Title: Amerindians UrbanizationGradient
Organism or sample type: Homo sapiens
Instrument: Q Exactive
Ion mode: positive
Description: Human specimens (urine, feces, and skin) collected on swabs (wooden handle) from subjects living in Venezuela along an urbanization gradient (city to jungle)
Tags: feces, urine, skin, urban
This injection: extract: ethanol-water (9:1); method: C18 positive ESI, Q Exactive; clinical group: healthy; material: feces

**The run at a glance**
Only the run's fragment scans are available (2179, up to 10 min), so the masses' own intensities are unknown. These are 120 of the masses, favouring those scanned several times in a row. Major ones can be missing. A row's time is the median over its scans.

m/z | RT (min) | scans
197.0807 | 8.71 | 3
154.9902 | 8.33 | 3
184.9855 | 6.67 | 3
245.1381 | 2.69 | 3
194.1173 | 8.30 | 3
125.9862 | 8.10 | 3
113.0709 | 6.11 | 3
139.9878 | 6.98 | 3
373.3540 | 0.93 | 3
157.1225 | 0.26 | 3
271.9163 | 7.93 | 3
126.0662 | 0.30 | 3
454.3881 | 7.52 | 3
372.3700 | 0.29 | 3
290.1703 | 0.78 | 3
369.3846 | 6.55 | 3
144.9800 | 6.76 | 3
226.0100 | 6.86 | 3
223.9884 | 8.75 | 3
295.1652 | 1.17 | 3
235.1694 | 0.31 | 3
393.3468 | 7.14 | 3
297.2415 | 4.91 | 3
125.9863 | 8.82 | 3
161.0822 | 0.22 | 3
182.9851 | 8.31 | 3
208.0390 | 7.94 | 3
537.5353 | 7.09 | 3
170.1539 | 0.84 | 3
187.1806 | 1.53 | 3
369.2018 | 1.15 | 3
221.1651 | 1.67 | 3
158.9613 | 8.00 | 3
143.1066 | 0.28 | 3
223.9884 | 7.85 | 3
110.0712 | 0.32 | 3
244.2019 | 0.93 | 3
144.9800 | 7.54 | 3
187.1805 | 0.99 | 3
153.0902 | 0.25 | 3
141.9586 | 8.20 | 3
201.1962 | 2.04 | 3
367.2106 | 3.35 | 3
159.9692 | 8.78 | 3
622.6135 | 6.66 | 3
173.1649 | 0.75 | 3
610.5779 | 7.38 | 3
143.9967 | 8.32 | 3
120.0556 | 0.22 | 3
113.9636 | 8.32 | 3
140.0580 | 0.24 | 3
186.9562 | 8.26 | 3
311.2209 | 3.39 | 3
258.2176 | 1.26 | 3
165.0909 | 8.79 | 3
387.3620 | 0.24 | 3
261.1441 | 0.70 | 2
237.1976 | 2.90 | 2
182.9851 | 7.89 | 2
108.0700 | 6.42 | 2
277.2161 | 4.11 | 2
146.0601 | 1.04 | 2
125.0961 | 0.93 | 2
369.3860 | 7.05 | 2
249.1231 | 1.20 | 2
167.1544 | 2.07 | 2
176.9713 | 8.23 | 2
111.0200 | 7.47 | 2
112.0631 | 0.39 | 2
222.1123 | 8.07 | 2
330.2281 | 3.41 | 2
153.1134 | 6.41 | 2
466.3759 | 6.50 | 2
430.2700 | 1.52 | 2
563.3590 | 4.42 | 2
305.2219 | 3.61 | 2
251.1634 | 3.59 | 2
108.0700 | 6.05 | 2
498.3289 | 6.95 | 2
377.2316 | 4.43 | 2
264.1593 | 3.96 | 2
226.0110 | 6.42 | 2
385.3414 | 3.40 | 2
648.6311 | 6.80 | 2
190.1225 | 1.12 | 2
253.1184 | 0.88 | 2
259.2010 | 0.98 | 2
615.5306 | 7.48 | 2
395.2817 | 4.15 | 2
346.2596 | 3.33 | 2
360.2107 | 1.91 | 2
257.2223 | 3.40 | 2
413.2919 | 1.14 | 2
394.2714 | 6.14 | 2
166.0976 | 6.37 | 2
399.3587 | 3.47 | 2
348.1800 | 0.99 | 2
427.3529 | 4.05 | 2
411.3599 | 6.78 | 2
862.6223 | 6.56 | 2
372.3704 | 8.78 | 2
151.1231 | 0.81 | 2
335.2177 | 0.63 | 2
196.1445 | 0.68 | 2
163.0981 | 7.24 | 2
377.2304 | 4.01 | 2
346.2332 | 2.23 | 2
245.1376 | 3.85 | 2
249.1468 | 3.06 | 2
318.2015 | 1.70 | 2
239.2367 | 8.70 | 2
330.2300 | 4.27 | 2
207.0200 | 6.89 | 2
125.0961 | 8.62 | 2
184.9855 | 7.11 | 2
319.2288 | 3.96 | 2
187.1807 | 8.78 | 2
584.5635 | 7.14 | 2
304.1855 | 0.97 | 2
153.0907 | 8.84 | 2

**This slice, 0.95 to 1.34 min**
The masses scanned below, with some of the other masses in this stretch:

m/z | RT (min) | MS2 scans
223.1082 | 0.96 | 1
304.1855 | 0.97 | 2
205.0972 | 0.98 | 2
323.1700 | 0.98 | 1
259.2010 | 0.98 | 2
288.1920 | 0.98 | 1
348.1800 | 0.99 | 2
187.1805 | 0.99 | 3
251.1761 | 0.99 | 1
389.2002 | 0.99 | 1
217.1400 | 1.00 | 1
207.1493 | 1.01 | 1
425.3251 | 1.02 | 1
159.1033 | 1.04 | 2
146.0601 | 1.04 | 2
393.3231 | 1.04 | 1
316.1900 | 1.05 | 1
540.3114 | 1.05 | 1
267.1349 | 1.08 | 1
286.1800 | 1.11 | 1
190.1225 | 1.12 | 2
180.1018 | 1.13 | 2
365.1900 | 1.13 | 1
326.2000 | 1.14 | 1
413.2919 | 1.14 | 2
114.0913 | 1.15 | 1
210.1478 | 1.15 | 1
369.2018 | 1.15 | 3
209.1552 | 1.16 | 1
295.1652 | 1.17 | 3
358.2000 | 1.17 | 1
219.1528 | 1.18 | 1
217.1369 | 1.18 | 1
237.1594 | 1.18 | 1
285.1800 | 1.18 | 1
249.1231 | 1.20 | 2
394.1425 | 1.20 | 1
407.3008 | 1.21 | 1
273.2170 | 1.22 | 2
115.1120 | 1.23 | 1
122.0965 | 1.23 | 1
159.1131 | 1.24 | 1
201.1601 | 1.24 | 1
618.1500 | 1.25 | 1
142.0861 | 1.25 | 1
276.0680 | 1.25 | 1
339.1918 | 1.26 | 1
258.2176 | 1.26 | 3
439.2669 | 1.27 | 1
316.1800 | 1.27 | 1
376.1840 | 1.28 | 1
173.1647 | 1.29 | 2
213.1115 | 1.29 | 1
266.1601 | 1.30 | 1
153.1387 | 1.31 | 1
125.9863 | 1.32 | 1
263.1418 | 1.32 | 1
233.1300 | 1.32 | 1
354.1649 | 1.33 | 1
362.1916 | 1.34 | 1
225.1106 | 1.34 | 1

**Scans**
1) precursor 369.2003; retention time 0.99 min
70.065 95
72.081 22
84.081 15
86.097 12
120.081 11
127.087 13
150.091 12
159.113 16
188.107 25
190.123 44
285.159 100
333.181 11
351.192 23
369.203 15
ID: C18H29N2O6+; most likely C18H28N2O6 as [M+H]+. No structure assigned. Class: Benzene and substituted derivatives.
Ranked candidates for C18H28N2O6 [M+H]+:
- O=C(Cc1ccccc1)NCCCCNCC(=O)C(O)C(O)C(O)CO (in silico) 0.20
- something else 0.80
Fragment ions:
- 369.203 precursor
- 351.192 C18H27N2O5+
- 333.181 C18H25N2O4+
- 285.159 C17H21N2O2+
- 190.123 C12H16NO+
- 188.107 C12H14NO+
- 159.113 C7H15N2O2+
- 150.091 C9H12NO+
- 127.087 C6H11N2O+
- 120.081 C8H10N+
- 86.097 C5H12N+
- 84.081 C5H10N+
- 72.081 C4H10N+
- 70.065 C4H8N+

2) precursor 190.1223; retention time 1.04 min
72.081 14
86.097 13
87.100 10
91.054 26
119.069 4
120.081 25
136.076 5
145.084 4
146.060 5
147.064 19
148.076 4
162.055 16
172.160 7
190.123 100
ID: C12H16NO+; most likely C12H15NO as [M+H]+. No structure assigned.
Fragment ions:
- 190.123 precursor
- 148.076 C9H10NO+
- 146.060 C9H8NO+
- 136.076 C8H10NO+
- 120.081 C8H10N+
- 91.054 C7H7+
- 86.097 C5H12N+
- 72.081 C4H10N+

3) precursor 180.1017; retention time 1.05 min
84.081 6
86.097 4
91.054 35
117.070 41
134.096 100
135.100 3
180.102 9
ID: Likely Homophenylalanine, NC(CCc1ccccc1)C(=O)O (C10H13NO2, [M+H]+). Class: Carboxylic acids and derivatives.
Ranked candidates for C10H13NO2 [M+H]+:
- Homophenylalanine, NC(CCc1ccccc1)C(=O)O 0.80
- something else 0.20
Fragment ions:
- 180.102 precursor
- 134.096 C9H12N+
- 117.070 C9H9+
- 91.054 C7H7+ benzyl/tropylium
- 84.081 C5H10N+

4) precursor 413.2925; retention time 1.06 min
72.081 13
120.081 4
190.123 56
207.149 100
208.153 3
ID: The ion is C24H37N4O2+. Class: Benzene and substituted derivatives.
Fragment ions:
- 207.149 C12H19N2O+
- 190.123 C12H16NO+
- 72.081 C4H10N+

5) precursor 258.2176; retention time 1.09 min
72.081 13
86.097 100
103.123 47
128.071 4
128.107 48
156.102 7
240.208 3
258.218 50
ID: C13H28N3O2+; most likely C13H27N3O2 as [M+H]+. No structure assigned. Class: Carboxylic acids and derivatives.
Ranked candidates for C13H27N3O2 [M+H]+:
- CC(=O)NC(CC(C)C)C(=O)NCCCCCN (in silico) 0.10
- CCC(C)C(NC(C)=O)C(=O)NCCCCCN (in silico) 0.08
- something else 0.82
Fragment ions:
- 258.218 precursor
- 156.102 C8H14NO2+
- 128.107 C7H14NO+
- 103.123 C5H15N2+
- 86.097 C5H12N+
- 72.081 C4H10N+

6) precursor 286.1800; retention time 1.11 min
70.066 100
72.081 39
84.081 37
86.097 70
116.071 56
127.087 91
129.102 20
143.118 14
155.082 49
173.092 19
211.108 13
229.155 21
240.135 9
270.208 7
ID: Low-mass fragments fit 116.071 C5H10NO2+, 86.097 C5H12N+, 84.081 C5H10N+, 72.081 C4H10N+, 70.066 C4H8N+. Often a marker: 86.097 (leucine or isoleucine immonium), 84.081 (lysine or pipecolate immonium), 70.066 (proline immonium); isomers are possible.

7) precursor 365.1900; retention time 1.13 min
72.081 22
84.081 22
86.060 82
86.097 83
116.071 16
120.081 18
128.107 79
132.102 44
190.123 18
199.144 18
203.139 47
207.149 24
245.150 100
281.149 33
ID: C15H29N2O8+; most likely C15H28N2O8 as [M+H]+. No structure assigned. Class: Carboxylic acids and derivatives. This scan alone may not settle the call.
Fragment ions:
- 281.149 C14H21N2O4+
- 245.150 C11H21N2O4+
- 207.149 C12H19N2O+
- 203.139 C9H19N2O3+
- 199.144 C10H19N2O2+
- 190.123 C12H16NO+
- 132.102 C6H14NO2+
- 128.107 C7H14NO+
- 120.081 C8H10N+
- 116.071 C5H10NO2+
- 86.097 C5H12N+
- 86.060 C4H8NO+
- 84.081 C5H10N+
- 72.081 C4H10N+

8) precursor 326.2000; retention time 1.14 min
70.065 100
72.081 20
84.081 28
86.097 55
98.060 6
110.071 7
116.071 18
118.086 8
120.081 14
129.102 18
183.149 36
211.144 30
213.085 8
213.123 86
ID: Low-mass fragments fit 120.081 C8H10N+, 118.086 C5H12NO2+, 116.071 C5H10NO2+, 86.097 C5H12N+, 84.081 C5H10N+, 72.081 C4H10N+, 70.065 C4H8N+. Often a marker: 86.097 (leucine or isoleucine immonium), 84.081 (lysine or pipecolate immonium), 70.065 (proline immonium); isomers are possible.

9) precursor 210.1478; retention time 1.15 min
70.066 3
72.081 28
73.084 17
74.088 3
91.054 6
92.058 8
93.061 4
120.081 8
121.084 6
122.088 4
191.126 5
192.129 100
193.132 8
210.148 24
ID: Low-mass fragments fit 120.081 C8H10N+, 91.054 C7H7+, 72.081 C4H10N+.

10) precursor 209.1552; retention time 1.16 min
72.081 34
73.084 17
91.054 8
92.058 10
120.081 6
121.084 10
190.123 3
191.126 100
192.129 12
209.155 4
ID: Low-mass fragments fit 91.054 C7H7+.

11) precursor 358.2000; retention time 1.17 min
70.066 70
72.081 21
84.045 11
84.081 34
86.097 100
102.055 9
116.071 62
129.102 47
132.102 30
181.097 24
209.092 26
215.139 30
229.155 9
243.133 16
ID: Low-mass fragments fit 116.071 C5H10NO2+, 102.055 C4H8NO2+, 86.097 C5H12N+, 84.081 C5H10N+, 84.045 C4H6NO+, 72.081 C4H10N+, 70.066 C4H8N+. Often a marker: 86.097 (leucine or isoleucine immonium), 84.081 (lysine or pipecolate immonium), 70.066 (proline immonium); isomers are possible.

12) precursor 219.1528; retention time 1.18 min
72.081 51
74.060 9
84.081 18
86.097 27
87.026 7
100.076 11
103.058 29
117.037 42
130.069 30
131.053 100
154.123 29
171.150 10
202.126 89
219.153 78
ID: Likely N-(4-aminobutyl)-5-methylsulfanylpentanamide, CSCCCCC(=O)NCCCCN (C10H22N2OS, [M+H]+). Class: Carboximidic acids and derivatives.
Ranked candidates for C10H22N2OS [M+H]+:
- N-(4-aminobutyl)-5-methylsulfanylpentanamide, CSCCCCC(=O)NCCCCN 0.81
- something else 0.19
Fragment ions:
- 219.153 precursor
- 202.126 C10H20NOS+
- 171.150 C9H19N2O+
- 154.123 C9H16NO+
- 131.053 C6H11OS+
- 130.069 C6H12NS+
- 117.037 C5H9OS+
- 103.058 C5H11S+
- 100.076 C5H10NO+
- 87.026 C4H7S+
- 86.097 C5H12N+
- 84.081 C5H10N+
- 74.060 C3H8NO+
- 72.081 C4H10N+

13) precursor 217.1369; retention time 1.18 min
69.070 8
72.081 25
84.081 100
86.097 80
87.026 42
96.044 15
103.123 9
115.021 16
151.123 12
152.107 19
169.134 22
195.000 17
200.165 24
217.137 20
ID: C10H21N2OS+; most likely C10H20N2OS as [M+H]+. No structure assigned.
Fragment ions:
- 217.137 precursor
- 169.134 C9H17N2O+
- 152.107 C9H14NO+
- 151.123 C9H15N2+
- 115.021 C5H7OS+
- 103.123 C5H15N2+
- 96.044 C5H6NO+
- 87.026 C4H7S+
- 86.097 C5H12N+
- 84.081 C5H10N+
- 72.081 C4H10N+
- 69.070 C5H9+

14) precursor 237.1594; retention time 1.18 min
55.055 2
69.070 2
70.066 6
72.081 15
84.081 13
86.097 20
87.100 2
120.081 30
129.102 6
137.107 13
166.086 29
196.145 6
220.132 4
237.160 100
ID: C13H21N2O2+; most likely C13H20N2O2 as [M+H]+. No structure assigned.
Fragment ions:
- 237.160 precursor
- 220.132 C13H18NO2+
- 166.086 C9H12NO2+
- 137.107 C8H13N2+
- 129.102 C6H13N2O+
- 120.081 C8H10N+
- 86.097 C5H12N+
- 84.081 C5H10N+
- 72.081 C4H10N+
- 70.066 C4H8N+
- 69.070 C5H9+
- 55.055 C4H7+

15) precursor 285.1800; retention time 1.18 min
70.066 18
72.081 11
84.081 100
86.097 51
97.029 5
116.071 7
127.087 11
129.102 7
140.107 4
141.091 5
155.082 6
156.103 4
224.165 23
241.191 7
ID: Low-mass fragments fit 116.071 C5H10NO2+, 97.029 C5H5O2+, 86.097 C5H12N+, 84.081 C5H10N+, 72.081 C4H10N+, 70.066 C4H8N+. Often a marker: 86.097 (leucine or isoleucine immonium), 84.081 (lysine or pipecolate immonium), 70.066 (proline immonium); isomers are possible. Candidate ion formulas, none certain: C14H25N2O4+, score 0.31.

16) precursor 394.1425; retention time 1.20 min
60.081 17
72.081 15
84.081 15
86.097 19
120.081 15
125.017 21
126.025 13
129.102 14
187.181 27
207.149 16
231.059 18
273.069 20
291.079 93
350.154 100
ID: Neutral losses: CO2 to 350.154. Candidate ion formulas, none certain: C18H24N3O5S+, score 0.50. Top candidate: [M+H]+ of C18H23N3O5S. If C18H24N3O5S+: fragment formulas: 350.154 C17H24N3O3S+, 291.079 C14H15N2O3S+, 273.069 C14H13N2O2S+, 231.059 C12H11N2OS+, 207.149 C12H19N2O+, 129.102 C6H13N2O+, 125.017 C5H5N2S+, 120.081 C8H10N+, 86.097 C5H12N+, 84.081 C5H10N+, 72.081 C4H10N+, 60.081 C3H10N+.

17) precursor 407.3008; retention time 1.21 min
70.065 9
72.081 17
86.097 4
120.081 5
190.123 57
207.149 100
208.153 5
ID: Best ion formula, uncertain: C22H39N4O3+.
Fragment ions:
- 207.149 C12H19N2O+
- 190.123 C12H16NO+
- 120.081 C8H10N+
- 72.081 C4H10N+
- 70.065 C4H8N+

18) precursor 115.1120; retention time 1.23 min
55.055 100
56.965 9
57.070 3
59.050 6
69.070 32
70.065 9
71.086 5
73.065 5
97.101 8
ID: C7H15O+; most likely C7H14O as [M+H]+. No structure assigned. Class: Organooxygen compounds.
Ranked candidates for C7H14O [M+H]+:
- 3-Methylhexanal, CCCC(C)CC=O 0.15
- 4-methyl-2-hexanone, CCC(C)CC(C)=O 0.08
- Heptanal, CCCCCCC=O 0.07
- 5-Methyl-2-hexanone, CC(=O)CCC(C)C 0.06
- heptan-2-one, CCCCCC(C)=O 0.06
- something else 0.58
Fragment ions:
- 97.101 C7H13+
- 73.065 C4H9O+
- 71.086 C5H11+
- 69.070 C5H9+
- 59.050 C3H7O+
- 55.055 C4H7+

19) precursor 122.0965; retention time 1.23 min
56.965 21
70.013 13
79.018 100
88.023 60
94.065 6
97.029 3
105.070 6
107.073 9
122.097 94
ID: The ion is C8H12N+. This scan alone may not settle the call. Much of the strong signal is not assigned to this ion.

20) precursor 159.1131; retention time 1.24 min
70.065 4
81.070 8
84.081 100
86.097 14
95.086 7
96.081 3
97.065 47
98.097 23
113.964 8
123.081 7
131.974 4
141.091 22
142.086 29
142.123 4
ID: Best ion formula, uncertain: C7H15N2O2+.
Fragment ions:
- 142.086 C7H12NO2+
- 98.097 C6H12N+
- 97.065 C6H9O+
- 86.097 C5H12N+
- 84.081 C5H10N+
- 81.070 C6H9+

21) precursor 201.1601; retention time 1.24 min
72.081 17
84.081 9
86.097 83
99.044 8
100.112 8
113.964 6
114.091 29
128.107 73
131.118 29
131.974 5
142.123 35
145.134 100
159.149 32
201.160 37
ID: C10H21N2O2+; most likely C10H20N2O2 as [M+H]+. No structure assigned. Class: Carboxylic acids and derivatives.
Ranked candidates for C10H20N2O2 [M+H]+:
- CCC(=O)NCCCCCNC(C)=O (in silico) 0.12
- something else 0.88
Fragment ions:
- 201.160 precursor
- 159.149 C8H19N2O+
- 145.134 C7H17N2O+
- 142.123 C8H16NO+
- 131.118 C6H15N2O+
- 128.107 C7H14NO+
- 114.091 C6H12NO+
- 100.112 C6H14N+
- 99.044 C5H7O2+
- 86.097 C5H12N+
- 84.081 C5H10N+
- 72.081 C4H10N+

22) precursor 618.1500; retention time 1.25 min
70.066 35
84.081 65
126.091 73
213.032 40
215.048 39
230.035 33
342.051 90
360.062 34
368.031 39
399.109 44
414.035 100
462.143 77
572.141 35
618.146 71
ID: Low-mass fragments fit 84.081 C5H10N+, 70.066 C4H8N+. Often a marker: 84.081 (lysine or pipecolate immonium), 70.066 (proline immonium); isomers are possible.

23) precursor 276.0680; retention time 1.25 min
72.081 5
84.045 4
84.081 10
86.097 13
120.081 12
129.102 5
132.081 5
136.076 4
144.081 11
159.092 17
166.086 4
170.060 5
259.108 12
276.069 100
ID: Low-mass fragments fit 144.081 C10H10N+, 132.081 C9H10N+, 120.081 C8H10N+, 84.045 C4H6NO+, 72.081 C4H10N+. Often a marker: 120.081 (phenylalanine immonium), 84.045 (glutamate or glutamine fragment); isomers are possible.

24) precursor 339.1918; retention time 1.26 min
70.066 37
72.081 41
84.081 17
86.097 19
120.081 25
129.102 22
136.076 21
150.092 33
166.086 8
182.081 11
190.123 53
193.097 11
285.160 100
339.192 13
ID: Ion C17H27N2O5+; neutral C17H26N2O5, RDBE 6; structure open.
Fragment ions:
- 339.192 precursor
- 285.160 C17H21N2O2+
- 193.097 C10H13N2O2+
- 190.123 C12H16NO+
- 182.081 C9H12NO3+
- 166.086 C9H12NO2+
- 150.092 C9H12NO+
- 136.076 C8H10NO+
- 129.102 C6H13N2O+
- 120.081 C8H10N+
- 86.097 C5H12N+
- 84.081 C5H10N+
- 72.081 C4H10N+
- 70.066 C4H8N+

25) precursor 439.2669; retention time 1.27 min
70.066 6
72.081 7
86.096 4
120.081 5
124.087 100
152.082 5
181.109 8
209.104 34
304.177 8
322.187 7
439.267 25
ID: C20H35N6O5+; most likely C20H34N6O5 as [M+H]+. No structure assigned. Class: Polypeptides.
Fragment ions:
- 439.267 precursor
- 322.187 C15H24N5O3+
- 304.177 C15H22N5O2+
- 209.104 C9H13N4O2+
- 181.109 C8H13N4O+
- 152.082 C7H10N3O+
- 124.087 C6H10N3+
- 120.081 C8H10N+
- 86.096 C5H12N+
- 72.081 C4H10N+
- 70.066 C4H8N+

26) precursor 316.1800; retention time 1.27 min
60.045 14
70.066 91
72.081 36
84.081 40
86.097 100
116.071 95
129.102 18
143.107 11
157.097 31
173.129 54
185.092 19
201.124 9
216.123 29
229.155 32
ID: Low-mass fragments fit 157.097 C7H13N2O2+, 143.107 C8H15O2+, 116.071 C5H10NO2+, 86.097 C5H12N+, 84.081 C5H10N+, 72.081 C4H10N+, 70.066 C4H8N+, 60.045 C2H6NO+. Often a marker: 86.097 (leucine or isoleucine immonium), 84.081 (lysine or pipecolate immonium), 70.066 (proline immonium); isomers are possible.

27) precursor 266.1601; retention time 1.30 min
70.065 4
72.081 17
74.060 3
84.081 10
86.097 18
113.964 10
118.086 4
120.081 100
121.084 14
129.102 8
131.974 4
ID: The ion is C11H24NO6+. This scan alone may not settle the call.

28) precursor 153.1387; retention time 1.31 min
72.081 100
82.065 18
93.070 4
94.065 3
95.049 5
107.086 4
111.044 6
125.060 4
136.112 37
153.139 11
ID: The ion is C9H17N2+.
Fragment ions:
- 153.139 precursor
- 136.112 C9H14N+
- 107.086 C8H11+
- 82.065 C5H8N+
- 72.081 C4H10N+

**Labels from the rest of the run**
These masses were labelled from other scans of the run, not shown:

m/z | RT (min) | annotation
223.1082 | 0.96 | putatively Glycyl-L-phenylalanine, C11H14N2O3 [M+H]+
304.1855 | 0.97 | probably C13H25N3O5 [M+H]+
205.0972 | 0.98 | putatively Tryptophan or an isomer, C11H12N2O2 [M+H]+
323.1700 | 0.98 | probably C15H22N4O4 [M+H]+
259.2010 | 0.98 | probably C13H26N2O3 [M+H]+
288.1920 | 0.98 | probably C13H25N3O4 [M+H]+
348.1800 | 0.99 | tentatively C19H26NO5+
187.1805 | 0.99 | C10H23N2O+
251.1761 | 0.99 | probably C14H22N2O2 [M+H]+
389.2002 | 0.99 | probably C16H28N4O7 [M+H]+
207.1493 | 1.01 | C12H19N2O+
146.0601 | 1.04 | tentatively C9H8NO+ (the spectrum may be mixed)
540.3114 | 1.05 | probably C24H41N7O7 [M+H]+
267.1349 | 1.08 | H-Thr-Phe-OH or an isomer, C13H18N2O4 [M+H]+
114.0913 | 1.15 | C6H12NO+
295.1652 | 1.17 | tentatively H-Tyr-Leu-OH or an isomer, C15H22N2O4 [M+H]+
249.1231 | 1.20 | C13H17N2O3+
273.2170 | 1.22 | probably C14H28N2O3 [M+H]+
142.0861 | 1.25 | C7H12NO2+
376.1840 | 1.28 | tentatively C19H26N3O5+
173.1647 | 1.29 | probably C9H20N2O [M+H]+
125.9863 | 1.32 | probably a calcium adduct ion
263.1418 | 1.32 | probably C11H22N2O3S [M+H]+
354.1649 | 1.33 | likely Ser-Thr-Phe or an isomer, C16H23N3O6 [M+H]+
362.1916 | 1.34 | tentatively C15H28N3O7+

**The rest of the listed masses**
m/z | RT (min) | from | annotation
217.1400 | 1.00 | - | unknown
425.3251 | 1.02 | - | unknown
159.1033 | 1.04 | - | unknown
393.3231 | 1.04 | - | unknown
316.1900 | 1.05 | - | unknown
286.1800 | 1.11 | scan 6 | unknown
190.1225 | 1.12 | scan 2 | probably C12H15NO [M+H]+
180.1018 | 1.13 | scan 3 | likely Homophenylalanine, C10H13NO2 [M+H]+
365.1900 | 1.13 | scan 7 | probably C15H28N2O8 [M+H]+
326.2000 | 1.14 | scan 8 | unknown
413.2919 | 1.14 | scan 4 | C24H37N4O2+
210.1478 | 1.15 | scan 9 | unknown
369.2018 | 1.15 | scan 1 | probably C18H28N2O6 [M+H]+
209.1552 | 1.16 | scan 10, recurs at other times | unknown (perhaps background, or a peak's tail)
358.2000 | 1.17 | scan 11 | unknown
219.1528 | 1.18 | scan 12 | likely N-(4-aminobutyl)-5-methylsulfanylpentanamide, C10H22N2OS [M+H]+
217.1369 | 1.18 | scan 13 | probably C10H20N2OS [M+H]+
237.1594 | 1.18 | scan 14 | probably C13H20N2O2 [M+H]+
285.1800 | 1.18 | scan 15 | unknown
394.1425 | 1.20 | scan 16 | unknown
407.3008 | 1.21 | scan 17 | tentatively C22H39N4O3+
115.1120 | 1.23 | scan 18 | probably C7H14O [M+H]+
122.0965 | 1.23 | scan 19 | probably C8H12N+ (the spectrum may be mixed)
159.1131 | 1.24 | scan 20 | tentatively C7H15N2O2+
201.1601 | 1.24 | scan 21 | probably C10H20N2O2 [M+H]+
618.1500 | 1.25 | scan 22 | unknown
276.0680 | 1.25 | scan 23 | unknown
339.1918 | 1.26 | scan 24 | C17H27N2O5+
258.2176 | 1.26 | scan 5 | probably C13H27N3O2 [M+H]+
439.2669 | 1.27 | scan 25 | probably C20H34N6O5 [M+H]+
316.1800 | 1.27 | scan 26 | unknown
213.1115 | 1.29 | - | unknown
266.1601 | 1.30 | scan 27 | probably C11H24NO6+
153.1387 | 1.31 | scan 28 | C9H17N2+
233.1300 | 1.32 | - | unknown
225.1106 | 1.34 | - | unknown